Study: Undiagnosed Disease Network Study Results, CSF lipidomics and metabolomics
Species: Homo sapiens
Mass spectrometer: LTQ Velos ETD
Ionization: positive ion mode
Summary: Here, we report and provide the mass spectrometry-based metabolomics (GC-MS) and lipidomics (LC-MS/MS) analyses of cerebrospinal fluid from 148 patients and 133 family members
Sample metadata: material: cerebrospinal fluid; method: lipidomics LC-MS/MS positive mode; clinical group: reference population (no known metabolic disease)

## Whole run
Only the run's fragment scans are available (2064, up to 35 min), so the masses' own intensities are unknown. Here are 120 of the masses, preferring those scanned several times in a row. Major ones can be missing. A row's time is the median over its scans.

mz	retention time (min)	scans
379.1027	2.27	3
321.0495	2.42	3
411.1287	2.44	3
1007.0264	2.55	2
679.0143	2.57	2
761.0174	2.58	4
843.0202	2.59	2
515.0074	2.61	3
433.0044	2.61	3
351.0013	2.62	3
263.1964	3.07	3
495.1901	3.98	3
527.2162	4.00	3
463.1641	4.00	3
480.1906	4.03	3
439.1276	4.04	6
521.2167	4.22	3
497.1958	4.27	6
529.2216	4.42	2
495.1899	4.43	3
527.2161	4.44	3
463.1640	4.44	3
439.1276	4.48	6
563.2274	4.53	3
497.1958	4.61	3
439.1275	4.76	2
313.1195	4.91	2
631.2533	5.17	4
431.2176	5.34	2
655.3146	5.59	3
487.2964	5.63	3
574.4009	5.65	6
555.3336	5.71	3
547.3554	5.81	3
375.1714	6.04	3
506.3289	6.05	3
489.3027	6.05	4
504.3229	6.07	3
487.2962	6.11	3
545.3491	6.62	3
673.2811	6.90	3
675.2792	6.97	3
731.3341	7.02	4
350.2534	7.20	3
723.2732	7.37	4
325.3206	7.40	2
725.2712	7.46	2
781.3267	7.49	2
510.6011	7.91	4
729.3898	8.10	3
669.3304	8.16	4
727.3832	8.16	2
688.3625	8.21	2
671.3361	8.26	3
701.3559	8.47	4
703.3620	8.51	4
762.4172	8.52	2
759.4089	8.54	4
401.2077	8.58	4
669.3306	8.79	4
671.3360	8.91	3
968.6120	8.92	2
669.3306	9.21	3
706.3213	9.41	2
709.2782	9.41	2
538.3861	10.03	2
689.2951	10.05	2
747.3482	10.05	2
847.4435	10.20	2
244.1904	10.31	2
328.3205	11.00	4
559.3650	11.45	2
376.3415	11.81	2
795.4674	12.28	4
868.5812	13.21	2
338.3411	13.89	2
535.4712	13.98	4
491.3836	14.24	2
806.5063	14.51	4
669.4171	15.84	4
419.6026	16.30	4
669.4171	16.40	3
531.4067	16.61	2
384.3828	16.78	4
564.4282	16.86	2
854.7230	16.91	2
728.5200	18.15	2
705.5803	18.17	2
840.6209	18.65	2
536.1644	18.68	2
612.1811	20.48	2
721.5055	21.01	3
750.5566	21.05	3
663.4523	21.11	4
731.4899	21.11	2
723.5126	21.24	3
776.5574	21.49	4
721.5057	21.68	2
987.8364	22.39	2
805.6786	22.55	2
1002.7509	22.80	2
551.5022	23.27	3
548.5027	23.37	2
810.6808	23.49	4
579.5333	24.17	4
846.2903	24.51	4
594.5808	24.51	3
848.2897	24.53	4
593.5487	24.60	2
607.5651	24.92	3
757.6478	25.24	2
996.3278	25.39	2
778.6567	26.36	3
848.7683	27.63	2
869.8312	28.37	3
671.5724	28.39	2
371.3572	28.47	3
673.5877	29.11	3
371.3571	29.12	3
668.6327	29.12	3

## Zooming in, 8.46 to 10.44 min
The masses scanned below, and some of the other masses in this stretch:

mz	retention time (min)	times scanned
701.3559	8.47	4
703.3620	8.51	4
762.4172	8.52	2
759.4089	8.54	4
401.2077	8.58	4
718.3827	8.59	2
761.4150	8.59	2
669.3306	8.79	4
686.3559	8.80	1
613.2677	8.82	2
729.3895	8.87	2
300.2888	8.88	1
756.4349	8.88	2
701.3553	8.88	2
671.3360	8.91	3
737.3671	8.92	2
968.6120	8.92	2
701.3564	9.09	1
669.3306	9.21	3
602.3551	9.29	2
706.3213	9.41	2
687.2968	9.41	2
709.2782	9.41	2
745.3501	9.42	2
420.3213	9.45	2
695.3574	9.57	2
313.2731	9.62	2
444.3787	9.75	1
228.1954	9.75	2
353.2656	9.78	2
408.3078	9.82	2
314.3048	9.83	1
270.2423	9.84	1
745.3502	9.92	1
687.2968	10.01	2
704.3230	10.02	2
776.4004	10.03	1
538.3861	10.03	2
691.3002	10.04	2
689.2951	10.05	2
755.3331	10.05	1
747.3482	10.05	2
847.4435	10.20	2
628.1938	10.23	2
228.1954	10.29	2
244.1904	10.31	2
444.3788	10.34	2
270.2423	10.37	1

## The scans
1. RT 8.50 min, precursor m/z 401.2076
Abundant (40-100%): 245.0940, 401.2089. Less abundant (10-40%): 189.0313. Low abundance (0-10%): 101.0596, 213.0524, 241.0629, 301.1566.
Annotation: Candidate ion formulas, none certain: C20H34O6P+ 0.52. Under C20H34O6P+: fragment formulas: 301.1566 C15H26O4P+, 245.0940 C11H18O4P+, 241.0629 C11H14O4P+, 189.0313 C7H10O4P+, 101.0596 C5H9O2+. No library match.

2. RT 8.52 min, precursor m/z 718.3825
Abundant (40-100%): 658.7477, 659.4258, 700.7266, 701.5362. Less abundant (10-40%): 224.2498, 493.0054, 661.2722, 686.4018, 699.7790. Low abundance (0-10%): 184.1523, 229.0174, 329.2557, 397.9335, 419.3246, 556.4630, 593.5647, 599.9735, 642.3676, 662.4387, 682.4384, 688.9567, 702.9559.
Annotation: Ion formula probably C35H62NO10P2+. Another ion of the same compound would help confirm this. Much of the strong signal is not assigned to this ion.

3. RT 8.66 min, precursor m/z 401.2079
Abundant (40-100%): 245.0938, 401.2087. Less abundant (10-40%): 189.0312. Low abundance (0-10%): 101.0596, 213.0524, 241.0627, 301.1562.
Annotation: Candidate ion formulas, none certain: C20H34O6P+ 0.56; C25H30NaO3+ 0.09. Under C20H34O6P+: peaks explained: 301.1562 C15H26O4P+, 245.0938 C11H18O4P+, 241.0627 C11H14O4P+, 189.0312 C7H10O4P+, 101.0596 C5H9O2+. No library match.

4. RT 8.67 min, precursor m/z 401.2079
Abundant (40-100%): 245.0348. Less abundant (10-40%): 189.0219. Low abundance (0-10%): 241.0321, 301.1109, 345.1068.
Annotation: Ion formula probably C22H34KO4+. Another ion of the same compound would help confirm this. Much of the strong signal is not assigned to this ion.

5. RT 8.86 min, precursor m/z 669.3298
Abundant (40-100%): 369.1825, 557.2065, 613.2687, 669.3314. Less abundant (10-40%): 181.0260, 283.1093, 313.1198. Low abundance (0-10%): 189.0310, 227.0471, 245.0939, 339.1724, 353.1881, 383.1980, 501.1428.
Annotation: Mass differences fit C4H8 to 613.2687. Candidate ion formulas, none certain: C41H46N2NaO5+ 0.15. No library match.

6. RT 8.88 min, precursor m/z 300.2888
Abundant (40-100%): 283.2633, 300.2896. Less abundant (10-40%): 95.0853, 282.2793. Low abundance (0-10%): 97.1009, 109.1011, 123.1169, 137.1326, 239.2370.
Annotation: Ion formula C18H38NO2+; adduct and structure open. Estimated probability 1.00. Class: Organonitrogen compounds.
Peaks:
95.0853 = C7H11+
109.1011 = C8H13+
123.1169 = C9H15+
239.2370 = C16H31O+ (loss of C2H7NO)
282.2793 = C18H36NO+ (loss of H2O)
283.2633 = C18H35O2+ (loss of NH3)
300.2896 = precursor

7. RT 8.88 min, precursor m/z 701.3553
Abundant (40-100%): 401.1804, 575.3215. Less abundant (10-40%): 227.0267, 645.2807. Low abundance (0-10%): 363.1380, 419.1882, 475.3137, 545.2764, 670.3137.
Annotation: Ion formula probably C35H59O10P2+. This scan alone may not settle the call.

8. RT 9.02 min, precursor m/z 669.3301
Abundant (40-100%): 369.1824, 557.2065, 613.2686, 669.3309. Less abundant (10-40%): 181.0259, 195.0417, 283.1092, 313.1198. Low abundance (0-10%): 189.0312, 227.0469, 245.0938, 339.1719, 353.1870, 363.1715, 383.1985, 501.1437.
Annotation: Mass differences fit C4H8 to 613.2686. Candidate ion formulas, none certain: C34H55O9P2+ 0.18; C41H46N2NaO5+ 0.13. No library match.

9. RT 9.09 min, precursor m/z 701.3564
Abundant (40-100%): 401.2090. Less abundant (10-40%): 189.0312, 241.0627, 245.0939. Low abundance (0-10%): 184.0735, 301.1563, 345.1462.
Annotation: Ion formula probably C35H59O10P2+. Estimated probability 0.75.
Peaks:
189.0312 = C7H10O4P+
241.0627 = C11H14O4P+
245.0939 = C11H18O4P+
401.2090 = C20H34O6P+

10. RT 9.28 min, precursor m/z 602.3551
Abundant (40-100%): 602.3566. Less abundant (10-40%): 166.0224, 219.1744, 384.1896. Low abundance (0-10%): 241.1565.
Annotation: [M+Na]+ of C34H49N3O5, probably Cn1c(=O)n(Cc2cc(C(C)(C)C)c(O)c(C(C)(C)C)c2)c(=O)n(Cc2cc(C(C)(C)C)c(O)c(C(C)(C)C)c2)c1=O. Estimated probability 0.77. Class: Benzene and substituted derivatives.
Possible structures for C34H49N3O5 [M+Na]+ (probability):
Cn1c(=O)n(Cc2cc(C(C)(C)C)c(O)c(C(C)(C)C)c2)c(=O)n(Cc2cc(C(C)(C)C)c(O)c(C(C)(C)C)c2)c1=O 0.77
none of these 0.23
Peaks:
166.0224 = C4H5N3NaO3+
219.1744 = C15H23O+ from *Cc1cc(C(C)(C)C)c(O)c(C(C)(C)C)c1
241.1565 = C15H22NaO+
384.1896 = C19H27N3NaO4+
602.3566 = precursor

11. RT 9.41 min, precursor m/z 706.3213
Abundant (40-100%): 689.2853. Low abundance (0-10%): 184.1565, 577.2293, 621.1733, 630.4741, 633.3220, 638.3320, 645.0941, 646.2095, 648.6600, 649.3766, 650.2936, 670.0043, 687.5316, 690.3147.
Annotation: Candidate ion formulas, none certain: C39H48NO11+ 0.18. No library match.

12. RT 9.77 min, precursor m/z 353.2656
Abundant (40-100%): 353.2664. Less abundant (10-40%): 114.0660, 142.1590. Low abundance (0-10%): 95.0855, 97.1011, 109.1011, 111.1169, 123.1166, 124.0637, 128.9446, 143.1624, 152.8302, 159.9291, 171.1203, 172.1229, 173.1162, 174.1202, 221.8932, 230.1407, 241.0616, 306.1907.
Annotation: Small ions: 142.1590 C9H20N+, 123.1166 C9H15+, 114.0660 C4H8N3O+, 111.1169 C8H15+, 109.1011 C8H13+, 97.1011 C7H13+, 95.0855 C7H11+. Candidate ion formulas, none certain: C17H33N6O2+ 0.13. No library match.

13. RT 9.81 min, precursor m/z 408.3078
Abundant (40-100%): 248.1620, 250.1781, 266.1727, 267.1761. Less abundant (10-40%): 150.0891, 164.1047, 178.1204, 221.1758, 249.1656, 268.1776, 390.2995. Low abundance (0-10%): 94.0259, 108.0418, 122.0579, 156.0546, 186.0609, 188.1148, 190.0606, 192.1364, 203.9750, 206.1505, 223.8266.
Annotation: Ion formula probably C22H43NNaO4+. Another ion of the same compound would help confirm this. Estimated probability 0.69.
Peaks:
94.0259 = C3H5NNaO+
108.0418 = C4H7NNaO+
122.0579 = C5H9NNaO+
150.0891 = C7H13NNaO+
164.1047 = C8H15NNaO+
178.1204 = C9H17NNaO+
192.1364 = C10H19NNaO+
206.1505 = C11H21NNaO+
248.1620 = C13H23NNaO2+
250.1781 = C13H25NNaO2+
266.1727 = C13H25NNaO3+

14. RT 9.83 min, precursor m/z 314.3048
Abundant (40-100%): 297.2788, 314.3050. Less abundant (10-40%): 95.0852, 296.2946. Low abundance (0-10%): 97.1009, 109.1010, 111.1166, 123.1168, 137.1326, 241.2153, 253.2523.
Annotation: Heptadecanoyl Ethanolamide, C19H39NO2, [M+H]+, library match (level 2). SMILES CCCCCCCCCCCCCCCCC(=O)NCCO Branching and double-bond position are not determined by this spectrum. Belongs to Organic nitrogen compounds / Organonitrogen compounds.
Peaks:
95.0852 = C7H11+
97.1009 = C7H13+
109.1010 = C8H13+
111.1166 = C8H15+
123.1168 = C9H15+
253.2523 = C17H33O+ (loss of C2H7NO)
296.2946 = C19H38NO+ (loss of H2O)
297.2788 = C19H37O2+ (loss of NH3)
314.3050 = precursor

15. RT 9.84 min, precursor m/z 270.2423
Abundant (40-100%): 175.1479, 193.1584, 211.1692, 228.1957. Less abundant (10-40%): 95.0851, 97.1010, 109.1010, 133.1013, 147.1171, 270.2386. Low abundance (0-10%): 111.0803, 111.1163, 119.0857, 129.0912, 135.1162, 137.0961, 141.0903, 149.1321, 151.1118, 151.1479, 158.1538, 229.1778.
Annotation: Ion formula C16H32NO2+; adduct and structure open. Estimated probability 0.99.
Peaks:
95.0851 = C7H11+
97.1010 = C7H13+
109.1010 = C8H13+
111.0803 = C7H11O+
111.1163 = C8H15+
119.0857 = C9H11+
129.0912 = C7H13O2+
133.1013 = C10H13+
135.1162 = C10H15+
137.0961 = C9H13O+
147.1171 = C11H15+
151.1479 = C11H19+
158.1538 = C9H20NO+
175.1479 = C13H19+
193.1584 = C13H21O+
211.1692 = C13H23O2+ (loss of C3H9N)
228.1957 = C13H26NO2+ (loss of C3H6)

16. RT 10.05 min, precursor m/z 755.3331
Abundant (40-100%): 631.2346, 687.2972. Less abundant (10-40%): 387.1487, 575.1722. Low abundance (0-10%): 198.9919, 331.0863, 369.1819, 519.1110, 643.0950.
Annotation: Candidate ion formulas, none certain: C34H51N4O15+ 0.11. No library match.

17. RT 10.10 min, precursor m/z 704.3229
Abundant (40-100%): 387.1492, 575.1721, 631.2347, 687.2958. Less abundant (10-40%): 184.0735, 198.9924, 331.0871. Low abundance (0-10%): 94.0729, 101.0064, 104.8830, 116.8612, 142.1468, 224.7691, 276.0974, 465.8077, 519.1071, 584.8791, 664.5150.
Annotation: Mass differences fit NH3 to 687.2958. Candidate ion formulas, none certain: C31H50N3O15+ 0.42. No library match.

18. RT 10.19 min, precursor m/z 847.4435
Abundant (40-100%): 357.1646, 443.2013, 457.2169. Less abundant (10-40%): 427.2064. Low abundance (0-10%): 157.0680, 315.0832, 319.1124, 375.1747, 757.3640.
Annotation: Ion formula probably C43H68NaO15+. Estimated probability 0.51.
Peaks:
357.1646 = C28H21+
427.2064 = C32H27O+
443.2013 = C32H27O2+
457.2169 = C33H29O2+

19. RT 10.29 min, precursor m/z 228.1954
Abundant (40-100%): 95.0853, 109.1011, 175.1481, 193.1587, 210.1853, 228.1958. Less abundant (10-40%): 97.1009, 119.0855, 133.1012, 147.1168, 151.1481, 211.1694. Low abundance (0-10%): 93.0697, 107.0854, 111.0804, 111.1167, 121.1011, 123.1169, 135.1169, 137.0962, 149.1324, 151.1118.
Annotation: Ion formula C13H26NO2+; adduct and structure open. Estimated probability 1.00. Class: Fatty Acyls.
Peaks:
93.0697 = C7H9+
95.0853 = C7H11+
97.1009 = C7H13+
107.0854 = C8H11+
109.1011 = C8H13+
111.0804 = C7H11O+
111.1167 = C8H15+
119.0855 = C9H11+
121.1011 = C9H13+
123.1169 = C9H15+
133.1012 = C10H13+
135.1169 = C10H15+
147.1168 = C11H15+
149.1324 = C11H17+
151.1118 = C10H15O+
151.1481 = C11H19+ (loss of C2H7NO2)
175.1481 = C13H19+ (loss of 2 H2O + NH3)
193.1587 = C13H21O+ (loss of H2O + NH3)
210.1853 = C13H24NO+ (loss of H2O)
211.1694 = C13H23O2+ (loss of NH3)
228.1958 = precursor

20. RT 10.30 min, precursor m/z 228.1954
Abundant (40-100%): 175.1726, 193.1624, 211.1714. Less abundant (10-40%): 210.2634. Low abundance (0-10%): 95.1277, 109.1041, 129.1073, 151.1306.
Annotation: Ion formula probably C13H26NO2+. Much of the strong signal is not assigned to this ion.

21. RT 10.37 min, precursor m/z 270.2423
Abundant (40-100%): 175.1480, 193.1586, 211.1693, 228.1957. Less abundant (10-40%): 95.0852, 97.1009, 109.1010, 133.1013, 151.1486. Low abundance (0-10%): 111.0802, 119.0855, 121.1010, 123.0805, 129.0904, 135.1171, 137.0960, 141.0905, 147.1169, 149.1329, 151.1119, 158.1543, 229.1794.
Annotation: Ion formula C16H32NO2+; adduct and structure open. Estimated probability 0.99.
Peaks:
95.0852 = C7H11+
97.1009 = C7H13+
109.1010 = C8H13+
111.0802 = C7H11O+
119.0855 = C9H11+
121.1010 = C9H13+
123.0805 = C8H11O+
129.0904 = C7H13O2+
133.1013 = C10H13+
135.1171 = C10H15+
137.0960 = C9H13O+
141.0905 = C8H13O2+
147.1169 = C11H15+
151.1486 = C11H19+
158.1543 = C9H20NO+
175.1480 = C13H19+
193.1586 = C13H21O+
211.1693 = C13H23O2+ (loss of C3H9N)
228.1957 = C13H26NO2+ (loss of C3H6)

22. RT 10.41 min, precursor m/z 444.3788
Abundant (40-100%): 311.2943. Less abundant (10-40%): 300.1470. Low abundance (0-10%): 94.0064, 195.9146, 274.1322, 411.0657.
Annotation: Reads as siloxane background ion. This scan alone may not settle the call. Estimated probability 0.93.

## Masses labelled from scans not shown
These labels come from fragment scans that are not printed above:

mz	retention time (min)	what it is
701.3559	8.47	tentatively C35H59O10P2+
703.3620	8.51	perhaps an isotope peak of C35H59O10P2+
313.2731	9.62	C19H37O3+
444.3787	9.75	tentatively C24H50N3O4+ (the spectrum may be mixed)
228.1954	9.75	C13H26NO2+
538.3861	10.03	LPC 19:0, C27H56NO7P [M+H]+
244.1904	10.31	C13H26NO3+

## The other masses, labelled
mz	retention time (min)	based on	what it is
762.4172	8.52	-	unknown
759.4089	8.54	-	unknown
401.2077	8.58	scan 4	tentatively C22H34KO4+ (the spectrum may be mixed)
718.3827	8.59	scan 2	tentatively C35H62NO10P2+ (the spectrum may be mixed)
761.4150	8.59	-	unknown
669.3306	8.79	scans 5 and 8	unknown
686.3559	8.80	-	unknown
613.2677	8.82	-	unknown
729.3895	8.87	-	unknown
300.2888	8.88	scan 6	C18H38NO2+
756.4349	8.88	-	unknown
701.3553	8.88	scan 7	tentatively C35H59O10P2+
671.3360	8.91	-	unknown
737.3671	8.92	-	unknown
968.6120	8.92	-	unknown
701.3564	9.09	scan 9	tentatively C35H59O10P2+
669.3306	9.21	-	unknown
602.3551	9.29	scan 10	likely Cn1c(=O)n(Cc2cc(C(C)(C)C)c(O)c(C(C)(C)C)c2)c(=O)n(Cc2cc(C(C)(C)C)c(O)c(C(C)(C)C)c2)c1=O, C34H49N3O5 [M+Na]+, usually a lab contaminant
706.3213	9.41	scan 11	unknown
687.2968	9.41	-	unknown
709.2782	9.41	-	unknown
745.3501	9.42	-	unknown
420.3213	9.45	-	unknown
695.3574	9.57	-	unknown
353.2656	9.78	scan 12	unknown
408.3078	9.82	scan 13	tentatively C22H43NNaO4+
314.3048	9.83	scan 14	putatively Heptadecanoyl Ethanolamide or an isomer, C19H39NO2 [M+H]+
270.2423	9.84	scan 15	C16H32NO2+
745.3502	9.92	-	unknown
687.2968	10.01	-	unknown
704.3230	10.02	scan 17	unknown
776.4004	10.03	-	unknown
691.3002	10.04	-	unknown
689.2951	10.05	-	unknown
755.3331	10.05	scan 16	unknown
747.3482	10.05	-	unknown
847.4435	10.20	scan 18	tentatively C43H68NaO15+
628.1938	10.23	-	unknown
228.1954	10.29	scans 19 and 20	C13H26NO2+
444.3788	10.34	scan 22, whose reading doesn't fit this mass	unknown
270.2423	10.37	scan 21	C16H32NO2+